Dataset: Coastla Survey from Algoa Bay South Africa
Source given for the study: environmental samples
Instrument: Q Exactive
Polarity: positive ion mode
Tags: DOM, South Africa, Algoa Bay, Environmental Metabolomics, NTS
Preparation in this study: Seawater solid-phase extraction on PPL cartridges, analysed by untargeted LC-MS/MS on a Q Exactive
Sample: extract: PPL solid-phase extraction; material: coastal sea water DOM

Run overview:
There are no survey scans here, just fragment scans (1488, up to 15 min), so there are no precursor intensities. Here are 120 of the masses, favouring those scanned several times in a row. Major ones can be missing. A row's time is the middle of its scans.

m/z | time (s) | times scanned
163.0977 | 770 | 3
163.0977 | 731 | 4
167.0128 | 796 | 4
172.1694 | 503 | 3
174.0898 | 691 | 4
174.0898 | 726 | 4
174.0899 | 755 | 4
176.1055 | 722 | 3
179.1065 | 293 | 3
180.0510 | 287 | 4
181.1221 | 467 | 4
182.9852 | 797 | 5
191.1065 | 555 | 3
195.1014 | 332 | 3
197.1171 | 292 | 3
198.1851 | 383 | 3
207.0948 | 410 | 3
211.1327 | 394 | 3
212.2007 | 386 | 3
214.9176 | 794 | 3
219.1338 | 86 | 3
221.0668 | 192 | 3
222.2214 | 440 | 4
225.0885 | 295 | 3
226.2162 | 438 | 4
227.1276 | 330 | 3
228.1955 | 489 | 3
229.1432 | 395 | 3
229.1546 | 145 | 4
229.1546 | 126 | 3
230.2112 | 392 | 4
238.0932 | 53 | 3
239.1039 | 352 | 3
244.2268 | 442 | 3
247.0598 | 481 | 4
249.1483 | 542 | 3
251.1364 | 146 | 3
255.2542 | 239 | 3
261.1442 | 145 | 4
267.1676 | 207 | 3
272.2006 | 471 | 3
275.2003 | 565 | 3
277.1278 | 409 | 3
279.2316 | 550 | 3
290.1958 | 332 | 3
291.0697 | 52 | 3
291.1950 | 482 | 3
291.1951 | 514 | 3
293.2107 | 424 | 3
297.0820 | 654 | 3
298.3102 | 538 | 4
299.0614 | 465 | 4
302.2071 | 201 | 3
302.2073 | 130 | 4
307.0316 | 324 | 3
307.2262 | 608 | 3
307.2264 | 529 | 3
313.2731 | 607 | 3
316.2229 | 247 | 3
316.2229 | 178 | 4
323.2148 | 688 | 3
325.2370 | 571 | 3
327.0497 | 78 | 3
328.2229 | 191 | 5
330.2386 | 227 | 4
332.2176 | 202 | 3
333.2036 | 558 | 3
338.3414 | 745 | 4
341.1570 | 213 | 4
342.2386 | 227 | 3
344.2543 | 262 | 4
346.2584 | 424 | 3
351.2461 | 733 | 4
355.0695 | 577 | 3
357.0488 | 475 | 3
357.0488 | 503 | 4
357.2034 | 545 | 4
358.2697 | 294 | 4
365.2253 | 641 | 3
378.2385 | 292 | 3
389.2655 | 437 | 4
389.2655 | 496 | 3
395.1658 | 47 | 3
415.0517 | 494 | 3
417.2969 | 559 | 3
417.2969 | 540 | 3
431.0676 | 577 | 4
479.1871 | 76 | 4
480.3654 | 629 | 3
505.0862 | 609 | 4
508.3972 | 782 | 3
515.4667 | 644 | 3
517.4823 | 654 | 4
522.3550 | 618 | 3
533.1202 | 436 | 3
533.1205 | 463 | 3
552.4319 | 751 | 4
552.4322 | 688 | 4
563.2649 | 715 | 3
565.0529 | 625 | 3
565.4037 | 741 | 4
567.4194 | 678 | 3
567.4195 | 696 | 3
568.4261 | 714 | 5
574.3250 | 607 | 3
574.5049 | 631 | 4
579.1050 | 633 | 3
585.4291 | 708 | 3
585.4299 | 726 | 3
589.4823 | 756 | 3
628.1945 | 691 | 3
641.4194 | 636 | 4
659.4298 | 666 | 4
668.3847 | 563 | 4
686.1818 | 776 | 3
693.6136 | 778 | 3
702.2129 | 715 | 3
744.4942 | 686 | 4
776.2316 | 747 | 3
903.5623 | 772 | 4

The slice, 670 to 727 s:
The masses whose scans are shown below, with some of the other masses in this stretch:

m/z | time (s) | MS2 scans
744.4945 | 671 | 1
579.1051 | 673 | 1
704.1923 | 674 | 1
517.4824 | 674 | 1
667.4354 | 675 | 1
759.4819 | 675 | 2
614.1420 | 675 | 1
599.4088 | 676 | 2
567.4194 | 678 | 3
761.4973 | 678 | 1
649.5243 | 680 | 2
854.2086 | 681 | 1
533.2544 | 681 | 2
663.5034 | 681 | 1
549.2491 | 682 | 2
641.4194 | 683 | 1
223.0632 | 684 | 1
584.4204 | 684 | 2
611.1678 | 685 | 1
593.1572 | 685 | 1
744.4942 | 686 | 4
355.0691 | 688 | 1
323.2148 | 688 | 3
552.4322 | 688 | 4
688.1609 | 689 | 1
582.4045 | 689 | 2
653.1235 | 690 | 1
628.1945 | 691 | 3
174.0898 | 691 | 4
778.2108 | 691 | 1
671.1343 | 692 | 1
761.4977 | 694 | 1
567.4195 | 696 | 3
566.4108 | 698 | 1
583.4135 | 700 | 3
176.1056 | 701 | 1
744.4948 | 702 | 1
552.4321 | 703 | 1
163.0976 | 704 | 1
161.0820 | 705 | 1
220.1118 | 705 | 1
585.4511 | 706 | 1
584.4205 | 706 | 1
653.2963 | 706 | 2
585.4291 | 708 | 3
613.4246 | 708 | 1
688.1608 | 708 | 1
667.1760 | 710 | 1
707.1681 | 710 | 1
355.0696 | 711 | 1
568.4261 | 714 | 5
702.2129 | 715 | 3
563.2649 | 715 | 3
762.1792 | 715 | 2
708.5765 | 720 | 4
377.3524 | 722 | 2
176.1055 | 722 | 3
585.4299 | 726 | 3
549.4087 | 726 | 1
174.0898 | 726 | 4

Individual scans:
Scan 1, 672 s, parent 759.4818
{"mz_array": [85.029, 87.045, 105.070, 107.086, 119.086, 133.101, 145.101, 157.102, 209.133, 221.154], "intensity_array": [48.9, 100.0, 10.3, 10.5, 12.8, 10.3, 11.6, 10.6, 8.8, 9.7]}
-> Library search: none. Ranked ion formulas (unconfirmed): C47H67O8+ 0.65. The first would be C47H66O8 as [M+H]+. Under C47H67O8+: fragment formulas: 221.154 C14H21O2+, 209.133 C16H17+, 157.102 C12H13+, 145.101 C11H13+, 133.101 C10H13+, 119.086 C9H11+, 107.086 C8H11+, 105.070 C8H9+, 87.045 C4H7O2+, 85.029 C4H5O2+.

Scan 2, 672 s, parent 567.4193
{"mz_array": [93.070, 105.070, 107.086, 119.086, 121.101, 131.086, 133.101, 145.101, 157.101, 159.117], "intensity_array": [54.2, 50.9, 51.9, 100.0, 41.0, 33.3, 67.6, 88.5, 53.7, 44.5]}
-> The ion is C40H55O2+. Likely class: Prenol lipids.
Assigned peaks: 93.070: C7H9+; 105.070: C8H9+; 107.086: C8H11+; 119.086: C9H11+; 121.101: C9H13+; 131.086: C10H11+; 133.101: C10H13+; 145.101: C11H13+; 157.101: C12H13+; 159.117: C12H15+

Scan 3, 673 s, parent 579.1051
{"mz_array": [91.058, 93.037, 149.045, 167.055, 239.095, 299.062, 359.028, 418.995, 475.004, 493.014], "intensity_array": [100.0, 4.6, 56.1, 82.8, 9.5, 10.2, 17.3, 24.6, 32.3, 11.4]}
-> Likely siloxane background ion.

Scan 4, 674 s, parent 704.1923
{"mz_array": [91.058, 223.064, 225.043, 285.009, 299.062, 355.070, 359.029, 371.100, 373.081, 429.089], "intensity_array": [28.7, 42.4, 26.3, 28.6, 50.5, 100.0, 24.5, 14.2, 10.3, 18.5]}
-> Likely siloxane background ion.

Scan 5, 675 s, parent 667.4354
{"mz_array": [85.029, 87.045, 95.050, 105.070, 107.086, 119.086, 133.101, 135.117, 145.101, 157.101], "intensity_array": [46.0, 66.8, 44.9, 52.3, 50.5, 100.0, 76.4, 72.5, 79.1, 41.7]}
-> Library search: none. Ranked ion formulas (unconfirmed): C44H59O5+ 0.65. The first would be C44H58O5 as [M+H]+. Under C44H59O5+: assigned ions: 157.101 C12H13+, 145.101 C11H13+, 135.117 C10H15+, 133.101 C10H13+, 119.086 C9H11+, 107.086 C8H11+, 105.070 C8H9+, 95.050 C6H7O+, 87.045 C4H7O2+, 85.029 C4H5O2+.

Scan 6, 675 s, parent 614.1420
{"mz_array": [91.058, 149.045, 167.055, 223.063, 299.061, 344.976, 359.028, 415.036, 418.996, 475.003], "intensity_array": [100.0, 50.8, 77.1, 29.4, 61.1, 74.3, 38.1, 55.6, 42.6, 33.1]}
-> Likely siloxane background ion.

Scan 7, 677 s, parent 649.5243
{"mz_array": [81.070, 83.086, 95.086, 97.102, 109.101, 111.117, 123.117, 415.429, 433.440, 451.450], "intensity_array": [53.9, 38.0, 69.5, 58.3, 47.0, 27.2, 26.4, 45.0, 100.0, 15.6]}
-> The ion is C36H73O9+. Likely class: Fatty Acyls.
Assigned peaks: 81.070: C6H9+; 83.086: C6H11+; 95.086: C7H11+; 97.102: C7H13+; 109.101: C8H13+; 111.117: C8H15+; 123.117: C9H15+

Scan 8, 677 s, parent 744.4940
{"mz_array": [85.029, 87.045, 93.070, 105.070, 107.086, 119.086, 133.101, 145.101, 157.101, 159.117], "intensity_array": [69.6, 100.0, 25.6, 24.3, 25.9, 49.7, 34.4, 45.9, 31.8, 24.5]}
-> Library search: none. Ranked ion formulas (unconfirmed): C45H66N3O6+ 0.20. By mass alone: 159.117 C12H15+, 157.101 C12H13+, 145.101 C11H13+, 133.101 C10H13+, 119.086 C9H11+, 107.086 C8H11+, 105.070 C8H9+, 93.070 C7H9+, 87.045 C4H7O2+, 85.029 C4H5O2+.

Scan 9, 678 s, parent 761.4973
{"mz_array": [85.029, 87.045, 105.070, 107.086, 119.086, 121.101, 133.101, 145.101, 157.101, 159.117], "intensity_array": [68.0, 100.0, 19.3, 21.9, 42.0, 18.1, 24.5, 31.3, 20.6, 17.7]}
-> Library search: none. No confident formula. By mass alone: 159.117 C12H15+, 157.101 C12H13+, 145.101 C11H13+, 133.101 C10H13+, 121.101 C9H13+, 119.086 C9H11+, 107.086 C8H11+, 105.070 C8H9+, 87.045 C4H7O2+, 85.029 C4H5O2+.

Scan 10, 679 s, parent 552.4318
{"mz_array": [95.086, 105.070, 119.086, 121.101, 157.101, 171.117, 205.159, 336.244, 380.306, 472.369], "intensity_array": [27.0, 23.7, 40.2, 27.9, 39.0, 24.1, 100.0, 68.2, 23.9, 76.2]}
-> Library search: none. No confident formula. By mass alone: 171.117 C13H15+, 121.101 C9H13+, 119.086 C9H11+, 105.070 C8H9+, 95.086 C7H11+.

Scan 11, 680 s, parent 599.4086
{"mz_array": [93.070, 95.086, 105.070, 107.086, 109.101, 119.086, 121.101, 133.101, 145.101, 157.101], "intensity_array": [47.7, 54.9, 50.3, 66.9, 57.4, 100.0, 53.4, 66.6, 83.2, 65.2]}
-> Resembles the [M+H]+ spectrum of Nostoxanthin (CC(C=CC=C(C)C=CC1=C(C)CC(O)C(O)C1(C)C)=CC=CC=C(C)C=CC=C(C)C=CC1=C(C)CC(O)C(O)C1(C)C, m/z 601.4251); the precursor differs by -H2. That gives C40H54O4 ([M+H]+). Most simply two fewer hydrogens (one more ring or double bond), position undetermined. Treat the relationship as a lead only.
Assigned peaks: 93.070: C7H9+; 95.086: C7H11+; 105.070: C8H9+; 107.086: C8H11+; 109.101: C8H13+; 119.086: C9H11+; 121.101: C9H13+; 133.101: C10H13+; 145.101: C11H13+; 157.101: C12H13+

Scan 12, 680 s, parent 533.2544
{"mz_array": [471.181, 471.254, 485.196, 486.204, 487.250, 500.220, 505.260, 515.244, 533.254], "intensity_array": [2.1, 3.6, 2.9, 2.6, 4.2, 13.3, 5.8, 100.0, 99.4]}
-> Ion C33H33N4O3+, likely [M+H]+ of C33H32N4O3; structure open. Likely class: Tetrapyrroles and derivatives.
Assigned peaks: 487.250: C32H31N4O+ (CH2O2 lost); 500.220: C32H28N4O2+•; 505.260: C32H33N4O2+ (CO lost); 515.244: C33H31N4O2+ (H2O lost); 533.254: C33H33N4O3+ precursor

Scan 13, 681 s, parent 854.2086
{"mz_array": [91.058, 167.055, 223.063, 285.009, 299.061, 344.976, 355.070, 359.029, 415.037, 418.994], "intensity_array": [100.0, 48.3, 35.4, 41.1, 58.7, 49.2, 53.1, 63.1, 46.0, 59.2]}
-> Likely siloxane background ion.

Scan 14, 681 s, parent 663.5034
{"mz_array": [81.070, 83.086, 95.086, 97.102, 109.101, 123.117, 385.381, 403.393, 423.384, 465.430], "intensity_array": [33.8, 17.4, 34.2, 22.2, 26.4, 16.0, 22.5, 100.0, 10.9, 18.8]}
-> Ion C36H71O10+, likely [M+H]+ of C36H70O10; structure open.
Assigned peaks: 81.070: C6H9+; 83.086: C6H11+; 95.086: C7H11+; 97.102: C7H13+; 109.101: C8H13+; 123.117: C9H15+; 423.384: C27H51O3+; 465.430: C30H57O3+ (C6H14O7 lost)

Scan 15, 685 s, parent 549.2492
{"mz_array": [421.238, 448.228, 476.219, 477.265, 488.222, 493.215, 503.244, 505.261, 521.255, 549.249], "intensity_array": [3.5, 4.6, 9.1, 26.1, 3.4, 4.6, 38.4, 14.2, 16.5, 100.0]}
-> Tentative composition C33H33N4O4+.
Assigned peaks: 448.228: C31H30NO2+ (C2H3N3O2 lost); 477.265: C31H33N4O+ (C2O3 lost); 503.244: C32H31N4O2+ (CH2O2 lost); 505.261: C32H33N4O2+ (CO2 lost); 521.255: C32H33N4O3+ (CO lost); 549.249: C33H33N4O4+ precursor
Possible structures for C33H32N4O4 [M+H]+ (probability): C=Cc1c(C)c2cc3nc4c5c6[nH]c(cc7nc(cc1[nH]2)C(C)=C7CC)c(C)c6C(=O)OC5(O)C(=O)CCC4C3C, p=9%; C=CC1=C(C)c2cc3[nH]c(c4c5[nH]c(cc6nc(cc1n2)C(C)=C6CC)c(C)c5C(=O)OC4=O)C(CCC=O)C3C (in silico), p=5%; not listed, p=86%

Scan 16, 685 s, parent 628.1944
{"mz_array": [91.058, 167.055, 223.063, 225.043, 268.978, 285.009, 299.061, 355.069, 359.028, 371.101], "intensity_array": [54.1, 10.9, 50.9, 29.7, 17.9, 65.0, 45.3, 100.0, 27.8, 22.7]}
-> Likely siloxane background ion.

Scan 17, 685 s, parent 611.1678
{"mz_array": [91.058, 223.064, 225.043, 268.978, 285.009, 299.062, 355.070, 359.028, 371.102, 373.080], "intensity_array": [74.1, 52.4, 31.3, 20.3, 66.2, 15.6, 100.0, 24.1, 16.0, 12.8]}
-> Likely siloxane background ion.

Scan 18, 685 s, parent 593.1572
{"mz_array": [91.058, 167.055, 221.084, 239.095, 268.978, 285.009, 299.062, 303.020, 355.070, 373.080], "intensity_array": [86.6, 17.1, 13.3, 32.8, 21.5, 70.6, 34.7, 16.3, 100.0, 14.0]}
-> Likely siloxane background ion.

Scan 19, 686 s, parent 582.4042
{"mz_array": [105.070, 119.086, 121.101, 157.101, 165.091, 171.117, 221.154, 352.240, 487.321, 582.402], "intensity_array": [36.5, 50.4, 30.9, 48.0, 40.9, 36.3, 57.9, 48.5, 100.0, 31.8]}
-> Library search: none. No confident formula. By mass alone: 171.117 C13H15+, 157.101 C12H13+, 121.101 C9H13+, 119.086 C9H11+, 105.070 C8H9+.

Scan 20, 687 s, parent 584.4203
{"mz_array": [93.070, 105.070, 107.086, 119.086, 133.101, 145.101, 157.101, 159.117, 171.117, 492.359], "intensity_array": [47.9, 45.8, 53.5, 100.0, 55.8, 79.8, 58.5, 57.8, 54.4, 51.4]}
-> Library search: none. Ranked ion formulas (unconfirmed): C38H54N3O2+ 0.47. By mass alone: 171.117 C13H15+, 159.117 C12H15+, 157.101 C12H13+, 145.101 C11H13+, 133.101 C10H13+, 119.086 C9H11+, 107.086 C8H11+, 105.070 C8H9+, 93.070 C7H9+.

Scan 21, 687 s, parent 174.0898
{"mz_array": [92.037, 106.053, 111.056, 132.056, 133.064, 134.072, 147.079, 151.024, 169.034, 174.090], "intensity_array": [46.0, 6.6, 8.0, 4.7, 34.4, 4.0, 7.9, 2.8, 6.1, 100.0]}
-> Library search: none. No confident formula. Precursor loses HCN to 147.079. By mass alone: 134.072 C7H8N3+, 132.056 C7H6N3+.

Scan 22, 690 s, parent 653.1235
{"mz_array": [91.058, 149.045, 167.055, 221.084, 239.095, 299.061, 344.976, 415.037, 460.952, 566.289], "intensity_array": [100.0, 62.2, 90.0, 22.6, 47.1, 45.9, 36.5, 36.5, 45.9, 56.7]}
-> Likely siloxane background ion.

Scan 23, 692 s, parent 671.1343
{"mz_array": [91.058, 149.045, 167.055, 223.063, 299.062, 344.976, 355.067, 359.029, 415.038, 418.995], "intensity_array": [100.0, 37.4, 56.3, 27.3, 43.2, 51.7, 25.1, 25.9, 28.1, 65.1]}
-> Likely siloxane background ion.

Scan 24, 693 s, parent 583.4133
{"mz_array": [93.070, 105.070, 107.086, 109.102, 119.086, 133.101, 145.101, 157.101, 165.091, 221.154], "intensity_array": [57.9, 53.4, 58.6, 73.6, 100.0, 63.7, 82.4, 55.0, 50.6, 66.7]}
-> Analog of Antheraxanthin (CC(C=CC=C(C)C=CC1=C(C)CC(O)CC1(C)C)=CC=CC=C(C)C=CC=C(C)C=CC12OC1(C)CC(O)CC2(C)C); mass difference -2.0157, -H2. Likely C40H54O3, observed as [M+H]+. Probably two fewer hydrogens (one more ring or double bond); the site is not known. The link is tentative.
Assigned peaks: 93.070: C7H9+; 105.070: C8H9+; 107.086: C8H11+; 109.102: C8H13+; 119.086: C9H11+; 133.101: C10H13+; 145.101: C11H13+; 157.101: C12H13+; 165.091: C10H13O2+; 221.154: C14H21O2+

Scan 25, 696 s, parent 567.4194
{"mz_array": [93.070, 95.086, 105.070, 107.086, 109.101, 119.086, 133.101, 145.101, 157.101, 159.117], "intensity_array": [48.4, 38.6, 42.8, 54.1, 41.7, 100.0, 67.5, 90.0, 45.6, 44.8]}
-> The ion is C40H55O2+. Likely class: Prenol lipids.
Assigned peaks: 93.070: C7H9+; 95.086: C7H11+; 105.070: C8H9+; 107.086: C8H11+; 109.101: C8H13+; 119.086: C9H11+; 133.101: C10H13+; 145.101: C11H13+; 157.101: C12H13+; 159.117: C12H15+

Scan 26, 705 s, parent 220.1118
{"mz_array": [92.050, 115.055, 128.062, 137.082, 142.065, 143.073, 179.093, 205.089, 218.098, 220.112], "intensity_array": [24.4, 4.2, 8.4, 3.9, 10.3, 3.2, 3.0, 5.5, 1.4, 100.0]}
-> Tentatively N-phenyl-2H-naphthalen-1-imine, C1=Cc2ccccc2C(=Nc2ccccc2)C1 or a related isomer (C16H13N, [M+H]+). Likely class: Naphthalenes.
Assigned peaks: 92.050: C6H6N+ (C10H8 lost); 115.055: C9H7+ (C7H7N lost); 128.062: C10H8+•; 142.065: C10H8N+ (C6H6 lost); 143.073: C10H9N+•; 205.089: C15H11N+•; 220.112: C16H14N+ precursor
Possible structures for C16H13N [M+H]+ (probability): N-phenyl-2H-naphthalen-1-imine, C1=Cc2ccccc2C(=Nc2ccccc2)C1, p=40%; N-phenyl-1H-naphthalen-2-imine, C1=Cc2ccccc2CC1=Nc1ccccc1, p=6%; not listed, p=54%

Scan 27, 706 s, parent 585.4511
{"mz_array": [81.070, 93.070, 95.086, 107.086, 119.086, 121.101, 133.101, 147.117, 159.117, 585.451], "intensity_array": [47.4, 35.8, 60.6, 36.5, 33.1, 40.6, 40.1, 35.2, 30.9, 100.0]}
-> Tentative composition C37H61O5+.
Assigned peaks: 81.070: C6H9+; 93.070: C7H9+; 95.086: C7H11+; 107.086: C8H11+; 119.086: C9H11+; 121.101: C9H13+; 133.101: C10H13+; 147.117: C11H15+; 159.117: C12H15+; 585.451: C37H61O5+ precursor

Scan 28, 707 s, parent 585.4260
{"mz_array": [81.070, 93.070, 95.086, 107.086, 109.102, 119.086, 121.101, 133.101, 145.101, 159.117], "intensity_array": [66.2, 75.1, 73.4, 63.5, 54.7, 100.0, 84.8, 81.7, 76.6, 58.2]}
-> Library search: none. No confident formula. By mass alone: 159.117 C12H15+, 145.101 C11H13+, 133.101 C10H13+, 121.101 C9H13+, 119.086 C9H11+, 109.102 C8H13+, 107.086 C8H11+, 95.086 C7H11+, 93.070 C7H9+, 81.070 C6H9+.

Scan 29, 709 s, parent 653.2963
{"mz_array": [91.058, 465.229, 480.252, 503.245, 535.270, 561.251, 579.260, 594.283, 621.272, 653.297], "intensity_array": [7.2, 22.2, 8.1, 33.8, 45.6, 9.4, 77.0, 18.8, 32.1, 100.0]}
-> Ion C37H41N4O7+, likely [M+H]+ of C37H40N4O7; structure open. Likely class: Tetrapyrroles and derivatives.
Assigned peaks: 561.251: C34H33N4O4+ (C3H8O3 lost); 579.260: C34H35N4O5+ (C3H6O2 lost); 621.272: C36H37N4O6+ (CH4O lost); 653.297: C37H41N4O7+ precursor
Possible structures for C37H40N4O7 [M+H]+ (probability): C=Cc1c(C)c2cc3nc(c4c5nc(cc6[nH]c(cc1[nH]2)c(C)c6CC)C(C)=C5C(=O)OC4(OC)C(=O)OC)C(CCC(=O)OC)C3C, p=30%; C=Cc1c2[nH]c(c1C)C=C1N=C(C(=C(O)C(=O)OC)C3=NC(=CC4=NC(=C2)C(C)=C4CC)C(C)=C3C(=O)OC)C(CCC(=O)OC)C1C, p=24%; CCC1=C(C=O)c2cc3[nH]c(cc4nc(c5c6[nH]c(cc1n2)c(C)c6C(=O)C5(OC)C(=O)OC)C(CCC(=O)OC)C4C)c(C)c3CC (in silico), p=3%; not listed, p=43%

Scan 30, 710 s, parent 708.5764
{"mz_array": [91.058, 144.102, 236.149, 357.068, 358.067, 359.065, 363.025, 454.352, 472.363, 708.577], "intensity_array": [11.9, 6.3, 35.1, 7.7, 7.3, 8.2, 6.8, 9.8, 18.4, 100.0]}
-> Fragments are those of a DGTS or DGTA betaine lipid. Mass fits DGTS 32:2, C42H77NO7, as [M+H]+.
Assigned peaks: 144.102: C7H14NO2+; 236.149: C10H22NO5+; 472.363: C26H50NO6+; 708.577: C42H78NO7+ precursor

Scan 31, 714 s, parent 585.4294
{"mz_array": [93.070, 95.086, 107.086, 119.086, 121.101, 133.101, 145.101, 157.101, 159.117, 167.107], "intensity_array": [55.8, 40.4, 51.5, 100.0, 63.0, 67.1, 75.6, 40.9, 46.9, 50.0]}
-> C40H56O3, [M+H]+: Antheraxanthin or an isomer (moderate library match). CC(C=CC=C(C)C=CC1=C(C)CC(O)CC1(C)C)=CC=CC=C(C)C=CC=C(C)C=CC12OC1(C)CC(O)CC2(C)C. Compound class: Lipids and lipid-like molecules > Prenol lipids.
Assigned peaks: 93.070: C7H9+; 95.086: C7H11+; 107.086: C8H11+; 119.086: C9H11+; 121.101: C9H13+; 133.101: C10H13+; 145.101: C11H13+; 157.101: C12H13+; 159.117: C12H15+

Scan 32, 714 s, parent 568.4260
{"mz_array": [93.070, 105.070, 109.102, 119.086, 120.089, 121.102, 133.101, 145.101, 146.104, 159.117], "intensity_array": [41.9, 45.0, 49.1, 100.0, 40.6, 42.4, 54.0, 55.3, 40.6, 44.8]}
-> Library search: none. No confident formula. By mass alone: 159.117 C12H15+, 145.101 C11H13+, 133.101 C10H13+, 121.102 C9H13+, 119.086 C9H11+, 109.102 C8H13+, 105.070 C8H9+, 93.070 C7H9+.

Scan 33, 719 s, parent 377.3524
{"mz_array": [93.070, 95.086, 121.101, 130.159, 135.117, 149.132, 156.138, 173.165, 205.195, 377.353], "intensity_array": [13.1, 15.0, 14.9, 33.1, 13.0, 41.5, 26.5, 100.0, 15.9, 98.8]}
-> Ion C24H45N2O+, likely [M+H]+ of C24H44N2O; structure open. Likely class: Prenol lipids.
Assigned peaks: 93.070: C7H9+; 95.086: C7H11+; 121.101: C9H13+; 130.159: C8H20N+; 135.117: C10H15+; 149.132: C11H17+; 156.138: C9H18NO+; 173.165: C9H21N2O+; 205.195: C15H25+ (C9H20N2O lost); 377.353: C24H45N2O+ precursor

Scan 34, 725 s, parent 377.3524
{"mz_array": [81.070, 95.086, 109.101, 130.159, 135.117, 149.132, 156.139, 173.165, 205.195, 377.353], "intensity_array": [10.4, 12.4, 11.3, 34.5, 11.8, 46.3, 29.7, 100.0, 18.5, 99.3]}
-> Ion C24H45N2O+, likely [M+H]+ of C24H44N2O; structure open. Likely class: Prenol lipids.
Assigned peaks: 81.070: C6H9+; 95.086: C7H11+; 109.101: C8H13+; 130.159: C8H20N+; 135.117: C10H15+; 149.132: C11H17+; 156.139: C9H18NO+; 173.165: C9H21N2O+; 205.195: C15H25+ (C9H20N2O lost); 377.353: C24H45N2O+ precursor

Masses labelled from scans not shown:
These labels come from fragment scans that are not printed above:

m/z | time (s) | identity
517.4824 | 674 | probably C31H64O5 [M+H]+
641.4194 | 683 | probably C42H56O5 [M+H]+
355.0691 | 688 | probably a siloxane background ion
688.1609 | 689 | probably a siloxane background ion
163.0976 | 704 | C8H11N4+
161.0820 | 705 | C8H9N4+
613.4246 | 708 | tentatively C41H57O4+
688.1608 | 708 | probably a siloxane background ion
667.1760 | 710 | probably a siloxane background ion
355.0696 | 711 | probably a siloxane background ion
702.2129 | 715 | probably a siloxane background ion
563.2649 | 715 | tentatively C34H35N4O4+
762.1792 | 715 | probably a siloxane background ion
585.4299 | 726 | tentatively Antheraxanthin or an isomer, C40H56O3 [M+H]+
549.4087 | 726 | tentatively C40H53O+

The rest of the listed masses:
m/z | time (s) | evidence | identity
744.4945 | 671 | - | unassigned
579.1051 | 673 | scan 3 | probably a siloxane background ion
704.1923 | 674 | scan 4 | probably a siloxane background ion
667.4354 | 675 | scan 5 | unassigned
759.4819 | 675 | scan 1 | unassigned
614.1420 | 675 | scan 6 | probably a siloxane background ion
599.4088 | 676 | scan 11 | probably C40H54O4 [M+H]+
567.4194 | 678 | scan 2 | C40H55O2+
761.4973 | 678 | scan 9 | unassigned
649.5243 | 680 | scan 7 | C36H73O9+
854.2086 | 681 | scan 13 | probably a siloxane background ion
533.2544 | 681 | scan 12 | probably C33H32N4O3 [M+H]+
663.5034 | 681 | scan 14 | probably C36H70O10 [M+H]+
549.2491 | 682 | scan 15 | tentatively C33H33N4O4+
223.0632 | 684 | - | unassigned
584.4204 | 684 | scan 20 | unassigned
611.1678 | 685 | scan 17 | probably a siloxane background ion
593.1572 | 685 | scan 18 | probably a siloxane background ion
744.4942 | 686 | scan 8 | unassigned
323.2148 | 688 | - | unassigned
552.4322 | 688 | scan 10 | unassigned
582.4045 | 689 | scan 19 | unassigned
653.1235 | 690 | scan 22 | probably a siloxane background ion
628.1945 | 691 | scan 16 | probably a siloxane background ion
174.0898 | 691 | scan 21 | unassigned
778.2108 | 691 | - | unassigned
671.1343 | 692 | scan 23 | probably a siloxane background ion
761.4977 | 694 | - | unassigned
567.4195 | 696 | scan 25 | C40H55O2+
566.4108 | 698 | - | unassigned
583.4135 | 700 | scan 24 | probably C40H54O3 [M+H]+
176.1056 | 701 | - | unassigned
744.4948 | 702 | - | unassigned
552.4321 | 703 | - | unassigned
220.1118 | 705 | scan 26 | tentatively N-phenyl-2H-naphthalen-1-imine or an isomer, C16H13N [M+H]+
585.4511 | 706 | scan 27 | tentatively C37H61O5+
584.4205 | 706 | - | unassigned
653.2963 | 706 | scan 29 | probably C37H40N4O7 [M+H]+
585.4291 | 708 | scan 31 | tentatively Antheraxanthin or an isomer, C40H56O3 [M+H]+
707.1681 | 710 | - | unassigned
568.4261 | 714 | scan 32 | unassigned
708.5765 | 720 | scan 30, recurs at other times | DGTS 32:2, C42H77NO7 [M+H]+ (perhaps background, or a peak's tail)
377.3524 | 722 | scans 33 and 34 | probably C24H44N2O [M+H]+
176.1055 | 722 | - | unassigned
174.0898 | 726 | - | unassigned